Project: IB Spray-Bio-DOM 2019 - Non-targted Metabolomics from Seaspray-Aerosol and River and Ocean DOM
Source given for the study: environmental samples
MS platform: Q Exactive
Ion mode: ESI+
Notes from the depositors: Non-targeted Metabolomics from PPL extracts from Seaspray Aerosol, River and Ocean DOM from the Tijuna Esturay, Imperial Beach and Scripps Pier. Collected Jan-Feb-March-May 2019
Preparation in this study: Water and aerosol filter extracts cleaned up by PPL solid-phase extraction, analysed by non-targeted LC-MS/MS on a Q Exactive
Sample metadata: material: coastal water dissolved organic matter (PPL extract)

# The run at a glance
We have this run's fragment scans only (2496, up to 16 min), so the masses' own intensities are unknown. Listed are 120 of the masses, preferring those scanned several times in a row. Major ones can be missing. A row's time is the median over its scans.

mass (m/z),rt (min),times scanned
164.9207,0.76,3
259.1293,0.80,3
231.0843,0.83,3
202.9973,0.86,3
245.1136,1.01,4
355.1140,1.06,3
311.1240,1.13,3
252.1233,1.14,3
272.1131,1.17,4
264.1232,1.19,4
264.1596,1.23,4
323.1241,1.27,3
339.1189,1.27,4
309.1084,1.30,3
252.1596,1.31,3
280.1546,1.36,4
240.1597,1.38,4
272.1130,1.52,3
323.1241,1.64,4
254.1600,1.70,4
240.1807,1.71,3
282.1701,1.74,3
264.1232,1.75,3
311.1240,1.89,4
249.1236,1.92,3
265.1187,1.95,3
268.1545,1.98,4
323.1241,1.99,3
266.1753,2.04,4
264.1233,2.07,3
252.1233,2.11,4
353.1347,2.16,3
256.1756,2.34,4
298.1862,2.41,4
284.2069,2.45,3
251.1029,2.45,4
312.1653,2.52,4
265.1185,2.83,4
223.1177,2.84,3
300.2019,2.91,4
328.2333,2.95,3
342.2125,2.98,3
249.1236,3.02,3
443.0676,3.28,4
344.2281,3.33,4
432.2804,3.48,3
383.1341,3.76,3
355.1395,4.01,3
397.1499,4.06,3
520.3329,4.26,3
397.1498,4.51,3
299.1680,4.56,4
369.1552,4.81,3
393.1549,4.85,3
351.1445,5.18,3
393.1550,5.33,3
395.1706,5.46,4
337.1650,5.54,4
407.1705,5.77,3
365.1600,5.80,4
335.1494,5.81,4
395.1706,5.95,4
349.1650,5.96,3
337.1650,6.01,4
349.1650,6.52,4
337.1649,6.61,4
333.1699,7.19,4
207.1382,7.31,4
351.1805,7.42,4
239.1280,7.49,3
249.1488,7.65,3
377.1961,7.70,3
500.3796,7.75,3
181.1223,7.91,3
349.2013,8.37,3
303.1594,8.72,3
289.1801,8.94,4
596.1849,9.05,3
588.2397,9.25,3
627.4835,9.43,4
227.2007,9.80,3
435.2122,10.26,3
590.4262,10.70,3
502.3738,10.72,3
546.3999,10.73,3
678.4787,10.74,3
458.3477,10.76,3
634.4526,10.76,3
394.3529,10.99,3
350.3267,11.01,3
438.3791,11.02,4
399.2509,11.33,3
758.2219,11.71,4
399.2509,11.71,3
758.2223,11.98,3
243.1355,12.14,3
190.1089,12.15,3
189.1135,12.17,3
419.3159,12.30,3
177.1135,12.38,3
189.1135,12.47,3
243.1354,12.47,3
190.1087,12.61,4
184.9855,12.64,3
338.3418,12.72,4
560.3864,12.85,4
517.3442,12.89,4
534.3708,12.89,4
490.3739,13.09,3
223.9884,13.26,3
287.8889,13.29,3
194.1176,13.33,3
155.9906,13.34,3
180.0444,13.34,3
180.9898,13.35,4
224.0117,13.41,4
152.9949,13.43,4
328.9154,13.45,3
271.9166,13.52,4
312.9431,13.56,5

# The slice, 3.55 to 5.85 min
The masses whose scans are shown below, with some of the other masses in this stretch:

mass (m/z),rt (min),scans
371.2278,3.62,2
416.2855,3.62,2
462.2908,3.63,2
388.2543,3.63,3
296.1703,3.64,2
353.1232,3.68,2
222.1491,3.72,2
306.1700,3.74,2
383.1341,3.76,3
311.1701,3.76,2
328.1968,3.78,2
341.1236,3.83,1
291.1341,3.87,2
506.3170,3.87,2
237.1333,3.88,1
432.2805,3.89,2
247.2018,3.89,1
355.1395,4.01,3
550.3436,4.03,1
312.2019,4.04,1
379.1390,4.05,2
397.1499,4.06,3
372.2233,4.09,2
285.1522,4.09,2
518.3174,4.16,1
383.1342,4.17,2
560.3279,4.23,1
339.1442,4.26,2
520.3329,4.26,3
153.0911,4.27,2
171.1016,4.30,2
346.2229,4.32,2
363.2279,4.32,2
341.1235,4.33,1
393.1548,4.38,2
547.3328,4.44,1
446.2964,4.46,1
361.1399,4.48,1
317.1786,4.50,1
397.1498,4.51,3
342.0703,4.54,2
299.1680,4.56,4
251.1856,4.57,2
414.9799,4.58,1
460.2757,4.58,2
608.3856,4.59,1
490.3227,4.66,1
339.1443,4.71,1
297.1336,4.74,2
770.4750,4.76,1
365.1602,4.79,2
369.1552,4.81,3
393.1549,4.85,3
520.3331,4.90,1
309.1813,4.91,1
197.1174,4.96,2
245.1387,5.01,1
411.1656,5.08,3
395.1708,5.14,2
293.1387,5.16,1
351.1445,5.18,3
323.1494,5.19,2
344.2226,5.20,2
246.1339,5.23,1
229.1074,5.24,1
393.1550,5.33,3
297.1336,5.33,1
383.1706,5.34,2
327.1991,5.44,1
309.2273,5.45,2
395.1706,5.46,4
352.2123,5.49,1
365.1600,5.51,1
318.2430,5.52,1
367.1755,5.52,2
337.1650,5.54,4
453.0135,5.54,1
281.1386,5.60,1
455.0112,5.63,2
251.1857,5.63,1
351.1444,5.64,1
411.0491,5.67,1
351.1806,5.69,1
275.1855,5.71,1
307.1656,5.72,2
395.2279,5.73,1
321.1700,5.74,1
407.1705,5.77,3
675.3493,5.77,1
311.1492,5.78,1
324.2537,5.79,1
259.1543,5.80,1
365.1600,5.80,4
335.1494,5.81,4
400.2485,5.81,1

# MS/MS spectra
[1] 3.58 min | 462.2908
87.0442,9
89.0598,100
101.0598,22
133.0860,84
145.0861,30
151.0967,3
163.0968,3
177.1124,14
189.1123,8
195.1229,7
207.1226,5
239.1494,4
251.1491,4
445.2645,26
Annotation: Fragments: 145.0861 C7H13O3+, 133.0860 C6H13O3+, 89.0598 C4H9O2+. Ion C19H44NO11+, likely [M+NH4]+ of C19H40O11; structure open.

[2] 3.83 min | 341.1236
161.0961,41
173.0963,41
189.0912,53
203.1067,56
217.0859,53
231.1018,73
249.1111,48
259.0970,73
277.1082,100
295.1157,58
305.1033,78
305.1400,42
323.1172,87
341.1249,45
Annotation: Assigned product ions: 277.1082 C15H17O5+, 259.0970 C15H15O4+, 231.1018 C14H15O3+. Ion C16H21O8+, likely [M+H]+ of C16H20O8; structure open.

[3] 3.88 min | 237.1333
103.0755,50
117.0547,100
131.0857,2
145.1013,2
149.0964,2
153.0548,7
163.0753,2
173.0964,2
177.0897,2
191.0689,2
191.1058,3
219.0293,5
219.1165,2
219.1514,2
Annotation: Assigned ions: 117.0547 C5H9O3+, 103.0755 C5H11O2+. Ion C10H21O6+, likely [M+H]+ of C10H20O6; structure open. Class: Carboxylic acids and derivatives.
Ranked candidates for C10H20O6 [M+H]+:
- 0.39 methyl 2-[2-[2-(2-methoxyethoxy)ethoxy]ethoxy]acetate, COCCOCCOCCOCC(=O)OC
- 0.24 2-[2-(2-methoxyethoxy)ethoxy]ethyl 2-methoxyacetate, COCCOCCOCCOC(=O)COC
- 0.37 not listed

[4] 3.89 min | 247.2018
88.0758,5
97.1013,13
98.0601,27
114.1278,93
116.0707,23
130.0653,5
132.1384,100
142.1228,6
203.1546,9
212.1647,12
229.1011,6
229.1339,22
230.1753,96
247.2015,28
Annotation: Assigned ions: 230.1753 C12H24NO3+, 132.1384 C7H18NO+, 114.1278 C7H16N+, 98.0601 C5H8NO+. Ion C12H27N2O3+, likely [M+H]+ of C12H26N2O3; structure open.

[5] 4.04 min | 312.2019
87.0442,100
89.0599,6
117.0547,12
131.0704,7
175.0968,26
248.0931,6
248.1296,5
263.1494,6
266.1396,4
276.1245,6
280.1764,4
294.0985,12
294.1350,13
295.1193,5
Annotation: Best ion formula, uncertain: C13H30NO7+. This scan alone may not settle the call.

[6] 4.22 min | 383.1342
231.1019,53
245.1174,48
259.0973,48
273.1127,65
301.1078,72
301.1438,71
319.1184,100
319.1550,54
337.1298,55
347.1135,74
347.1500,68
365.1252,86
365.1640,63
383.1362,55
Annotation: Assigned product ions: 347.1135 C18H19O7+, 319.1184 C17H19O6+, 301.1078 C17H17O5+. Ion C18H23O9+, likely [M+H]+ of C18H22O9; structure open.

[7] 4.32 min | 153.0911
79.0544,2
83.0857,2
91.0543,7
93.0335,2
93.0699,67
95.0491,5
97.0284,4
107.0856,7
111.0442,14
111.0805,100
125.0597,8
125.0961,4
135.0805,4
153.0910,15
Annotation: Fragments: 111.0805 C7H11O+, 111.0442 C6H7O2+, 93.0699 C7H9+. Ion formula C9H13O2+; adduct and structure open.

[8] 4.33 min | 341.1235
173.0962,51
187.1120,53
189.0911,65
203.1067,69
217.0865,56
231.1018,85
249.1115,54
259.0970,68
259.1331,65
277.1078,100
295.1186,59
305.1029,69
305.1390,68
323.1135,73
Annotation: Peaks explained: 323.1135 C16H19O7+, 277.1078 C15H17O5+, 231.1018 C14H15O3+. Ion C16H21O8+, likely [M+H]+ of C16H20O8; structure open.

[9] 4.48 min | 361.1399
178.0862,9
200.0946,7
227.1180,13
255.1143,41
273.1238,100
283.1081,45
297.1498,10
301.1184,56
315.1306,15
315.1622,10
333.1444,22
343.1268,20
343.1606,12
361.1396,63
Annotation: Ion C18H21N2O6+, likely [M+H]+ of C18H20N2O6; structure open.
Ranked candidates for C18H20N2O6 [M+H]+:
- 0.09 CC1=C(CCC(=O)O)C(=Cc2[nH]c(C=O)c(C)c2CCC(=O)O)NC1=O (in silico)
- 0.03 Cc1c(-c2[nH]c(C=O)c(CCC(=O)O)c2C)[nH]c(C=O)c1CCC(=O)O (in silico)
- 0.03 Cc1c(C=O)[nH]c(-c2[nH]c(C=O)c(C)c2CCC(=O)O)c1CCC(=O)O (in silico)
- 0.85 not listed

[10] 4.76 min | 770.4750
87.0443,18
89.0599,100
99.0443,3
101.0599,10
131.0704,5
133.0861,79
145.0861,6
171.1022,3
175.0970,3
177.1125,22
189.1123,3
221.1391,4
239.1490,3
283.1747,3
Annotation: Assigned product ions: 133.0861 C6H13O3+, 89.0599 C4H9O2+. Ion C33H72NO18+, likely [M+NH4]+ of C33H68O18; structure open.
Ranked candidates for C33H68O18 [M+NH4]+:
- 0.13 OCCOCCOCCOCCOCCOCC(COCCOCCOCCOCCOCCO)OCCOCCOCCOCCOCCO
- 0.87 not listed

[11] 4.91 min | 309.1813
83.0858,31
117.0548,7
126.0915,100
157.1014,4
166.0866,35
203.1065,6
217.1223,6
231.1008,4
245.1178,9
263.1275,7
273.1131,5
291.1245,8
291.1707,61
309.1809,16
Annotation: Fragments: 291.1707 C16H23N2O3+, 263.1275 C15H19O4+, 245.1178 C15H17O3+, 166.0866 C9H12NO2+, 126.0915 C7H12NO+, 83.0858 C6H11+. Ion formula C16H25N2O4+; adduct and structure open.

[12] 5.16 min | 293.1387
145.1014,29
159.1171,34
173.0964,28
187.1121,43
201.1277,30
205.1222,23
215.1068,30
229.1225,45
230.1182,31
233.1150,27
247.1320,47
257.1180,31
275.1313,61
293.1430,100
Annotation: Precursor loses 2 H2O to 257.1180, CH2O2 + H2O to 229.1225. Small ions: 159.1171 C12H15+, 145.1014 C11H13+.

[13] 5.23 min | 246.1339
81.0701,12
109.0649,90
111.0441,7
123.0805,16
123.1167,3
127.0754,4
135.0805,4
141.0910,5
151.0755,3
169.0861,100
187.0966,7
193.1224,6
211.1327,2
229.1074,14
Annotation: Assigned ions: 229.1074 C11H17O5+, 169.0861 C9H13O3+, 123.0805 C8H11O+, 111.0441 C6H7O2+, 109.0649 C7H9O+, 81.0701 C6H9+. Ion C11H20NO5+, likely [M+NH4]+ of C11H16O5; structure open.

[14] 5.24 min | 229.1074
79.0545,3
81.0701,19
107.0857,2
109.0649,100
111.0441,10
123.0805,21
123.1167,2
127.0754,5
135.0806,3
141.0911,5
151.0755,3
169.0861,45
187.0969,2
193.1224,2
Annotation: Elutes with scan 13, and together they fit one molecule, C11H16O5, as [M+NH4]+ there and [M+H]+ here. That would make the ion C11H17O5+.

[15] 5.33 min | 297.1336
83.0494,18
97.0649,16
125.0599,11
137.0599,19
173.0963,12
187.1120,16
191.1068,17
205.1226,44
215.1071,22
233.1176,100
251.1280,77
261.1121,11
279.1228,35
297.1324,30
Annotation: Assigned ions: 279.1228 C15H19O5+, 251.1280 C14H19O4+, 233.1176 C14H17O3+, 205.1226 C13H17O2+. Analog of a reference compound (CC(C(=O)O)=C1CCC2(C)CCC(=O)C(C)C2C1=O); mass difference +31.9898, +O2. So [M+H]+ of C15H20O6. The scaffold is a hypothesis.

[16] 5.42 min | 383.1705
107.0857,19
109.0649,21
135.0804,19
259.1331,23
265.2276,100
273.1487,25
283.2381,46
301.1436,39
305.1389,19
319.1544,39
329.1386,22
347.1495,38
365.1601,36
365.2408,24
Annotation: Precursor loses H2O to 365.1601, 2 H2O to 347.1495, 3 H2O to 329.1386, CH2O2 + H2O to 319.1544. Assigned product ions: 365.1601 C19H25O7+, 347.1495 C19H23O6+, 319.1544 C18H23O5+, 301.1436 C18H21O4+, 273.1487 C17H21O3+, 259.1331 C16H19O3+. Ion C19H27O8+, likely [M+H]+ of C19H26O8; structure open.

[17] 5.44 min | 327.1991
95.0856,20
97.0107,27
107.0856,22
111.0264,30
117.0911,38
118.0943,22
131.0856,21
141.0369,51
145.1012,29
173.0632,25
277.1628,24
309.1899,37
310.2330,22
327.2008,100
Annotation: Ion formula C18H31O3S+; adduct and structure open. This scan alone may not settle the call.

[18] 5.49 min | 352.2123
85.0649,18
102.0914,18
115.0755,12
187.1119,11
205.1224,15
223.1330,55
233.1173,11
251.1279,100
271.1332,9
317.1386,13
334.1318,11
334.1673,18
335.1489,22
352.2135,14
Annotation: Fragment formulas: 251.1279 C14H19O4+, 223.1330 C13H19O3+. Ion formula C19H30NO5+; adduct and structure open.

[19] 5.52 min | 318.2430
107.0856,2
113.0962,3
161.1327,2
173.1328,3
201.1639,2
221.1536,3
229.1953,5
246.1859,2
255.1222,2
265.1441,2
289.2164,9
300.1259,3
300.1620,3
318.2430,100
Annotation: Fragment formulas: 289.2164 C19H29O2+, 229.1953 C17H25+, 173.1328 C13H17+. Ion C20H32NO2+, likely [M+H]+ of C20H31NO2; structure open.

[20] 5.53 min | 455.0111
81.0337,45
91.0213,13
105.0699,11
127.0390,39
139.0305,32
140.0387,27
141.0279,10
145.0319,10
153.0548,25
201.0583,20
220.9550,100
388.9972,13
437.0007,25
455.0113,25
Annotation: Precursor loses H2O to 437.0007. Small ions: 153.0548 C8H9O3+, 127.0390 C6H7O3+, 105.0699 C8H9+, 81.0337 C5H5O+.

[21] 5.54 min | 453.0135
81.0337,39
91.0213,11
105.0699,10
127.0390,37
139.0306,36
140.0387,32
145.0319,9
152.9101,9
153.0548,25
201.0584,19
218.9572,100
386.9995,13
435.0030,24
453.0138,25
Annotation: Precursor loses H2O to 435.0030. Small ions: 153.0548 C8H9O3+, 127.0390 C6H7O3+, 105.0699 C8H9+, 81.0337 C5H5O+.

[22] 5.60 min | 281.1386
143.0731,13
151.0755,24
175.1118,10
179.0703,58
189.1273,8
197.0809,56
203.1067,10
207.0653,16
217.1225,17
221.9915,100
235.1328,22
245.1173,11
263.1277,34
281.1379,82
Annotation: Precursor loses H2O to 263.1277, 2 H2O to 245.1173, CH2O2 to 235.1328, CH2O2 + H2O to 217.1225. Fragments: 197.0809 C10H13O4+, 179.0703 C10H11O3+. Ion C15H21O5+, likely [M+H]+ of C15H20O5; structure open.

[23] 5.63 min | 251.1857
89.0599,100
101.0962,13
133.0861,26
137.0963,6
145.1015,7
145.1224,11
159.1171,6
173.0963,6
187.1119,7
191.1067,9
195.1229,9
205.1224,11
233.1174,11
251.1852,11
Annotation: Fragment formulas: 133.0861 C6H13O3+, 101.0962 C6H13O+, 89.0599 C4H9O2+. [M+H]+ of C12H26O5; best candidate, uncertain: Tetraethyleneglycol monobutyl ether, CCCCOCCOCCOCCOCCO. Class: Organooxygen compounds.
Ranked candidates for C12H26O5 [M+H]+:
- 0.65 Tetraethyleneglycol monobutyl ether, CCCCOCCOCCOCCOCCO
- 0.35 not listed

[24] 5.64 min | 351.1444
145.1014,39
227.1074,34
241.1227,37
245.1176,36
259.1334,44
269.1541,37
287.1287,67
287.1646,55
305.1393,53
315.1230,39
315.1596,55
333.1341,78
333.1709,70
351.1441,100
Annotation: Precursor loses H2O to 333.1341, 2 H2O to 315.1230, CH2O2 to 305.1393, CH2O2 + H2O to 287.1287. Peaks explained: 333.1341 C18H21O6+, 305.1393 C17H21O5+, 287.1287 C17H19O4+. Ion C18H23O7+, likely [M+H]+ of C18H22O7; structure open.

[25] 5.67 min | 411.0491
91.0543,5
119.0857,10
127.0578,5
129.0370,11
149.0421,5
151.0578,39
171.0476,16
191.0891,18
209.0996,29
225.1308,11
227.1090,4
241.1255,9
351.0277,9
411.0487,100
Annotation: Precursor loses C2H4O2 to 351.0277. Small ions: 119.0857 C9H11+, 91.0543 C7H7+. Formula candidates: C16H20BrN4O2S+, score 0.46.

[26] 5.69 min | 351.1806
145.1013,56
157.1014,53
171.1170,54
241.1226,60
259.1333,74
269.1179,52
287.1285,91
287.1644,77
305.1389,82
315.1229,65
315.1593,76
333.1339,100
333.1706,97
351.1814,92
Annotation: Precursor loses H2O to 333.1706, 2 H2O to 315.1593, C2H6O to 305.1389, CH2O2 + H2O to 287.1644. Peaks explained: 333.1706 C19H25O5+, 305.1389 C17H21O5+, 287.1285 C17H19O4+. Ion C19H27O6+, likely [M+H]+ of C19H26O6; structure open.

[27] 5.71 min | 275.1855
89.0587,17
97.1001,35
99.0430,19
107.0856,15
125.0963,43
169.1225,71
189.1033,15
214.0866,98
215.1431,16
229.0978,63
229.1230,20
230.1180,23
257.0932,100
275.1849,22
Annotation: Ion formula C14H27O5+; adduct and structure open. This scan alone may not settle the call. Some main peaks are unassigned, so the spectrum may be mixed.

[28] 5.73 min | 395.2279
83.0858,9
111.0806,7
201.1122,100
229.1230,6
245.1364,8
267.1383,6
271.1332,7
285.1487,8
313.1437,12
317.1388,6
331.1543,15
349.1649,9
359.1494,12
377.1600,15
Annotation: Best ion formula, uncertain: C18H35O9+. This ion alone may not settle the call.

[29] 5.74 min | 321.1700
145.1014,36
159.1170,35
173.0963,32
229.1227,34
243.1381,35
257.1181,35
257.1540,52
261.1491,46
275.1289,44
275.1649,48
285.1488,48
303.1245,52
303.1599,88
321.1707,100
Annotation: Precursor loses H2O to 303.1599, 2 H2O to 285.1488, CH2O2 to 275.1649, CH2O2 + H2O to 257.1540. Assigned product ions: 303.1599 C18H23O4+, 285.1488 C18H21O3+, 257.1540 C17H21O2+. Ion C18H25O5+, likely [M+H]+ of C18H24O5; structure open.

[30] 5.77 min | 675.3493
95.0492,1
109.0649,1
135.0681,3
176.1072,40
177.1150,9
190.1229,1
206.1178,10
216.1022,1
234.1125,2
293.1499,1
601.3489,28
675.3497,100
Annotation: Precursor loses C2H2O3 to 601.3489. Formula candidates: C35H51N2O11+, score 0.27.

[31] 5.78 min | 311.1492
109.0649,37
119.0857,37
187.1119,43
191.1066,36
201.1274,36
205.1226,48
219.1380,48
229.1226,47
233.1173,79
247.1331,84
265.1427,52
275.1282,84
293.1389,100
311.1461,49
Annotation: Peaks explained: 293.1389 C16H21O5+, 275.1282 C16H19O4+, 247.1331 C15H19O3+, 233.1173 C14H17O3+. Level 3: related to the [M+H-H2O]+ ion of artemisinin, CC1CCC2C(C)C(=O)OC3OC4(C)CCC1C32OO4, with +CH2O2 (+46.0055 Da). Ion formula C16H23O6+. Treat the relationship as a lead only.

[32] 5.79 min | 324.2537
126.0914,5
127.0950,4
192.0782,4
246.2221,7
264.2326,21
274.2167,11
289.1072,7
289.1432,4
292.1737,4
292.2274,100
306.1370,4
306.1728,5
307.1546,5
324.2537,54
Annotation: Peaks explained: 292.2274 C18H30NO2+, 274.2167 C18H28NO+, 264.2326 C17H30NO+, 246.2221 C17H28N+, 126.0914 C7H12NO+. Ion formula C19H34NO3+; adduct and structure open.

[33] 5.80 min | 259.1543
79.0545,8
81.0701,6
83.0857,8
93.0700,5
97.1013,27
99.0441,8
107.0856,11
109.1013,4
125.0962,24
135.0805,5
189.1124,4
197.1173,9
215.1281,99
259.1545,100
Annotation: Precursor loses C6H10O5 to 97.1013. Assigned product ions: 215.1281 C11H19O4+, 125.0962 C8H13O+, 107.0856 C8H11+, 97.1013 C7H13+. [M+H]+ of C13H22O5; a weak lead is 1,4,7-trioxacyclohexadecane-8,16-dione, O=C1CCCCCCCC(=O)OCCOCCO1 or something close to it.
Ranked candidates:
- 0.38 1,4,7-trioxacyclohexadecane-8,16-dione, O=C1CCCCCCCC(=O)OCCOCCO1 as [M+H]+
- 0.05 9-[2-(2-hydroxyethoxy)ethoxy]-9-oxononanoic acid, O=C(O)CCCCCCCC(=O)OCCOCCO as [M+H-H2O]+
- 0.04 bis(2-hydroxyethyl) nonanedioate, O=C(CCCCCCCC(=O)OCCO)OCCO as [M+H-H2O]+
- 0.53 not listed

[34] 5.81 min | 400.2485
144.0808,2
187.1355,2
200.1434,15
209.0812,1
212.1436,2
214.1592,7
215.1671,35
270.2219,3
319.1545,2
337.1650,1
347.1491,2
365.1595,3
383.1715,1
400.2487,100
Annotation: Assigned product ions: 214.1592 C15H20N+, 200.1434 C14H18N+. Best ion formula, uncertain: C24H34NO4+.

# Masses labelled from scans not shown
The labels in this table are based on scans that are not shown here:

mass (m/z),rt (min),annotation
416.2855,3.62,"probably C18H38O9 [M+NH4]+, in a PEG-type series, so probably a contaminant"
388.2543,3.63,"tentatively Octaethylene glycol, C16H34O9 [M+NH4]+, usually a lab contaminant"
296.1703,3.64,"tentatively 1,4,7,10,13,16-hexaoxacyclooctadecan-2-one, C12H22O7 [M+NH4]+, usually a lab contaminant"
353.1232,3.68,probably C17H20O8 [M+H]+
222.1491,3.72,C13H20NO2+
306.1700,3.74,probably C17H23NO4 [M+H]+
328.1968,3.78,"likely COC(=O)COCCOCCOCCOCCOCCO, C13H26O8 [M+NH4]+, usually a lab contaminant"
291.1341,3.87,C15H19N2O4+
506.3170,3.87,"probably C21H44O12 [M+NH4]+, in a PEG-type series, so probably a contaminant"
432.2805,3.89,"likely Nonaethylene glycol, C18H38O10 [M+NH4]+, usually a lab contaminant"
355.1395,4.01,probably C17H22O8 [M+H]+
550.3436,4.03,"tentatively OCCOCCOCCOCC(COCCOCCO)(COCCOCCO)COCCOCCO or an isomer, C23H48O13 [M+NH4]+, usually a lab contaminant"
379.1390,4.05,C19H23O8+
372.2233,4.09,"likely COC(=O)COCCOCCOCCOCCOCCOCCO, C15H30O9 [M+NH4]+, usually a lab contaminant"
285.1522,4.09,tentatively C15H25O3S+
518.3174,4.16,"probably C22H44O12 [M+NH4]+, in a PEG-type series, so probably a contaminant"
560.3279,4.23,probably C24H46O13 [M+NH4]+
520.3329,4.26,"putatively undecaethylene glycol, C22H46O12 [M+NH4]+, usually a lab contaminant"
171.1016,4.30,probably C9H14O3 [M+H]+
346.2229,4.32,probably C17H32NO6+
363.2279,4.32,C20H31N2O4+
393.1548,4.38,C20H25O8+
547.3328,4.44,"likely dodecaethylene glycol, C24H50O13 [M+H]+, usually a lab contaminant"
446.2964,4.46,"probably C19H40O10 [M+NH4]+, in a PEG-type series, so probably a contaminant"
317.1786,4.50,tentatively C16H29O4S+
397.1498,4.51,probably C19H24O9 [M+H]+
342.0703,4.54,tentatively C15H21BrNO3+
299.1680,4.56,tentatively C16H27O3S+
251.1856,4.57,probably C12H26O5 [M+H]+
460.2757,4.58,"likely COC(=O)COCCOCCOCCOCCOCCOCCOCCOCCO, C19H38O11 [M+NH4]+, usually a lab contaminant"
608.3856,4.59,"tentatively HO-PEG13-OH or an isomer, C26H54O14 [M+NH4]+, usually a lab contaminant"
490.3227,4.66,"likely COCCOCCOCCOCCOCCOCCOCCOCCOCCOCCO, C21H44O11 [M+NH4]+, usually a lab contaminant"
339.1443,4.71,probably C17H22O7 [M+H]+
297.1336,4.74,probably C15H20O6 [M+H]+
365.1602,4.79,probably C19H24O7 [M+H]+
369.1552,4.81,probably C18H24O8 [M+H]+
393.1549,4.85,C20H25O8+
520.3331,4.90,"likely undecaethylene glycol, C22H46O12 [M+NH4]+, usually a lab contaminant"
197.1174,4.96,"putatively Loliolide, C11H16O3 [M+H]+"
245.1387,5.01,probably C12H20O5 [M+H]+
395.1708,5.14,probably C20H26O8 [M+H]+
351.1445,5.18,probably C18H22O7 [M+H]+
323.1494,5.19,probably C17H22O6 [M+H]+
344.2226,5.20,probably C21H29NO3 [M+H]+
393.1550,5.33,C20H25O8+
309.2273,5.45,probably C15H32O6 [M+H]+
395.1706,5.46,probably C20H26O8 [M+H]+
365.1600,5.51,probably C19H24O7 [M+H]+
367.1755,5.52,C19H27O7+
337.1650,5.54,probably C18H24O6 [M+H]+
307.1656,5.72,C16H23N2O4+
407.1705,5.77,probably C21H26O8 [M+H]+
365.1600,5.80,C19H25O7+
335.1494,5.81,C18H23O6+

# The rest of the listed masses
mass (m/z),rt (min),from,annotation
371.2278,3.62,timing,"probably [M+H]+ of the molecule that gives 388.2543 (tentatively Octaethylene glycol), usually a lab contaminant"
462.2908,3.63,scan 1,"probably C19H40O11 [M+NH4]+, in a PEG-type series, so probably a contaminant"
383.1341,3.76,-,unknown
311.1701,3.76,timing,"probably [M+H]+ of the molecule that gives 328.1968 (likely COC(=O)COCCOCCOCCOCCOCCO), usually a lab contaminant"
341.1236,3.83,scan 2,probably C16H20O8 [M+H]+
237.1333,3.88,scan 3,probably C10H20O6 [M+H]+
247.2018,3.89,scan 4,probably C12H26N2O3 [M+H]+
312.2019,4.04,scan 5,tentatively C13H30NO7+
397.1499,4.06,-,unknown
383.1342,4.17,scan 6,probably C18H22O9 [M+H]+
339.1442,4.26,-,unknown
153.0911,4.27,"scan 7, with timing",probably [M+H-H2O]+ of the molecule that gives 171.1016 (C9H14O3)
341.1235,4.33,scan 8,probably C16H20O8 [M+H]+
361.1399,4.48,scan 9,probably C18H20N2O6 [M+H]+
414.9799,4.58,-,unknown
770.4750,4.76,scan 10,"probably C33H68O18 [M+NH4]+, in a PEG-type series, so probably a contaminant"
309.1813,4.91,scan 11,C16H25N2O4+
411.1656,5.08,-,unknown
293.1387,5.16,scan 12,unknown
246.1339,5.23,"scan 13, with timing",probably [M+NH4]+ of the molecule that gives 229.1074 (C11H16O5)
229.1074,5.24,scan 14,probably C11H16O5 [M+H]+
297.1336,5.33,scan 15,probably C15H20O6 [M+H]+
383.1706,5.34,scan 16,probably C19H26O8 [M+H]+
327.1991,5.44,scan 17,probably C18H31O3S+
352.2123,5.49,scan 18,C19H30NO5+
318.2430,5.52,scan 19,probably C20H31NO2 [M+H]+
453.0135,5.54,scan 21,unknown
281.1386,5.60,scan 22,probably C15H20O5 [M+H]+
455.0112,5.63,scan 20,unknown
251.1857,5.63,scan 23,"tentatively Tetraethyleneglycol monobutyl ether, C12H26O5 [M+H]+, usually a lab contaminant"
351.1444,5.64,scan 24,probably C18H22O7 [M+H]+
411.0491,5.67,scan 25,unknown
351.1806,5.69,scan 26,probably C19H26O6 [M+H]+
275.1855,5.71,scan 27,probably C14H27O5+ (the spectrum may be mixed)
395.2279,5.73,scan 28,tentatively C18H35O9+
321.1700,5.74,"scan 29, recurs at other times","probably C18H24O5 [M+H]+ (perhaps background, or a peak's tail)"
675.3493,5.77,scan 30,unknown
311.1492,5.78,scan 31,C16H23O6+
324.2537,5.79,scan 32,C19H34NO3+
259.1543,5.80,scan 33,"tentatively 1,4,7-trioxacyclohexadecane-8,16-dione or an isomer, C13H22O5 [M+H]+, usually a lab contaminant"
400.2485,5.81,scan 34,tentatively C24H34NO4+

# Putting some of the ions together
- At 3.63 min, 2 masses probably come from one molecule, tentatively Octaethylene glycol (C16H34O9), usually a lab contaminant: 388.2543 [M+NH4]+ and 371.2278 [M+H]+.
- At 3.78 min, 2 masses probably come from one molecule, likely COC(=O)COCCOCCOCCOCCOCCO (C13H26O8), usually a lab contaminant: 328.1968 [M+NH4]+ and 311.1701 [M+H]+.
- At 4.30 min, 2 masses probably come from one molecule, C9H14O3: 171.1016 [M+H]+ and 153.0911 [M+H-H2O]+.
- At 5.24 min, 2 masses probably come from one molecule, C11H16O5: 229.1074 [M+H]+ and 246.1339 [M+NH4]+.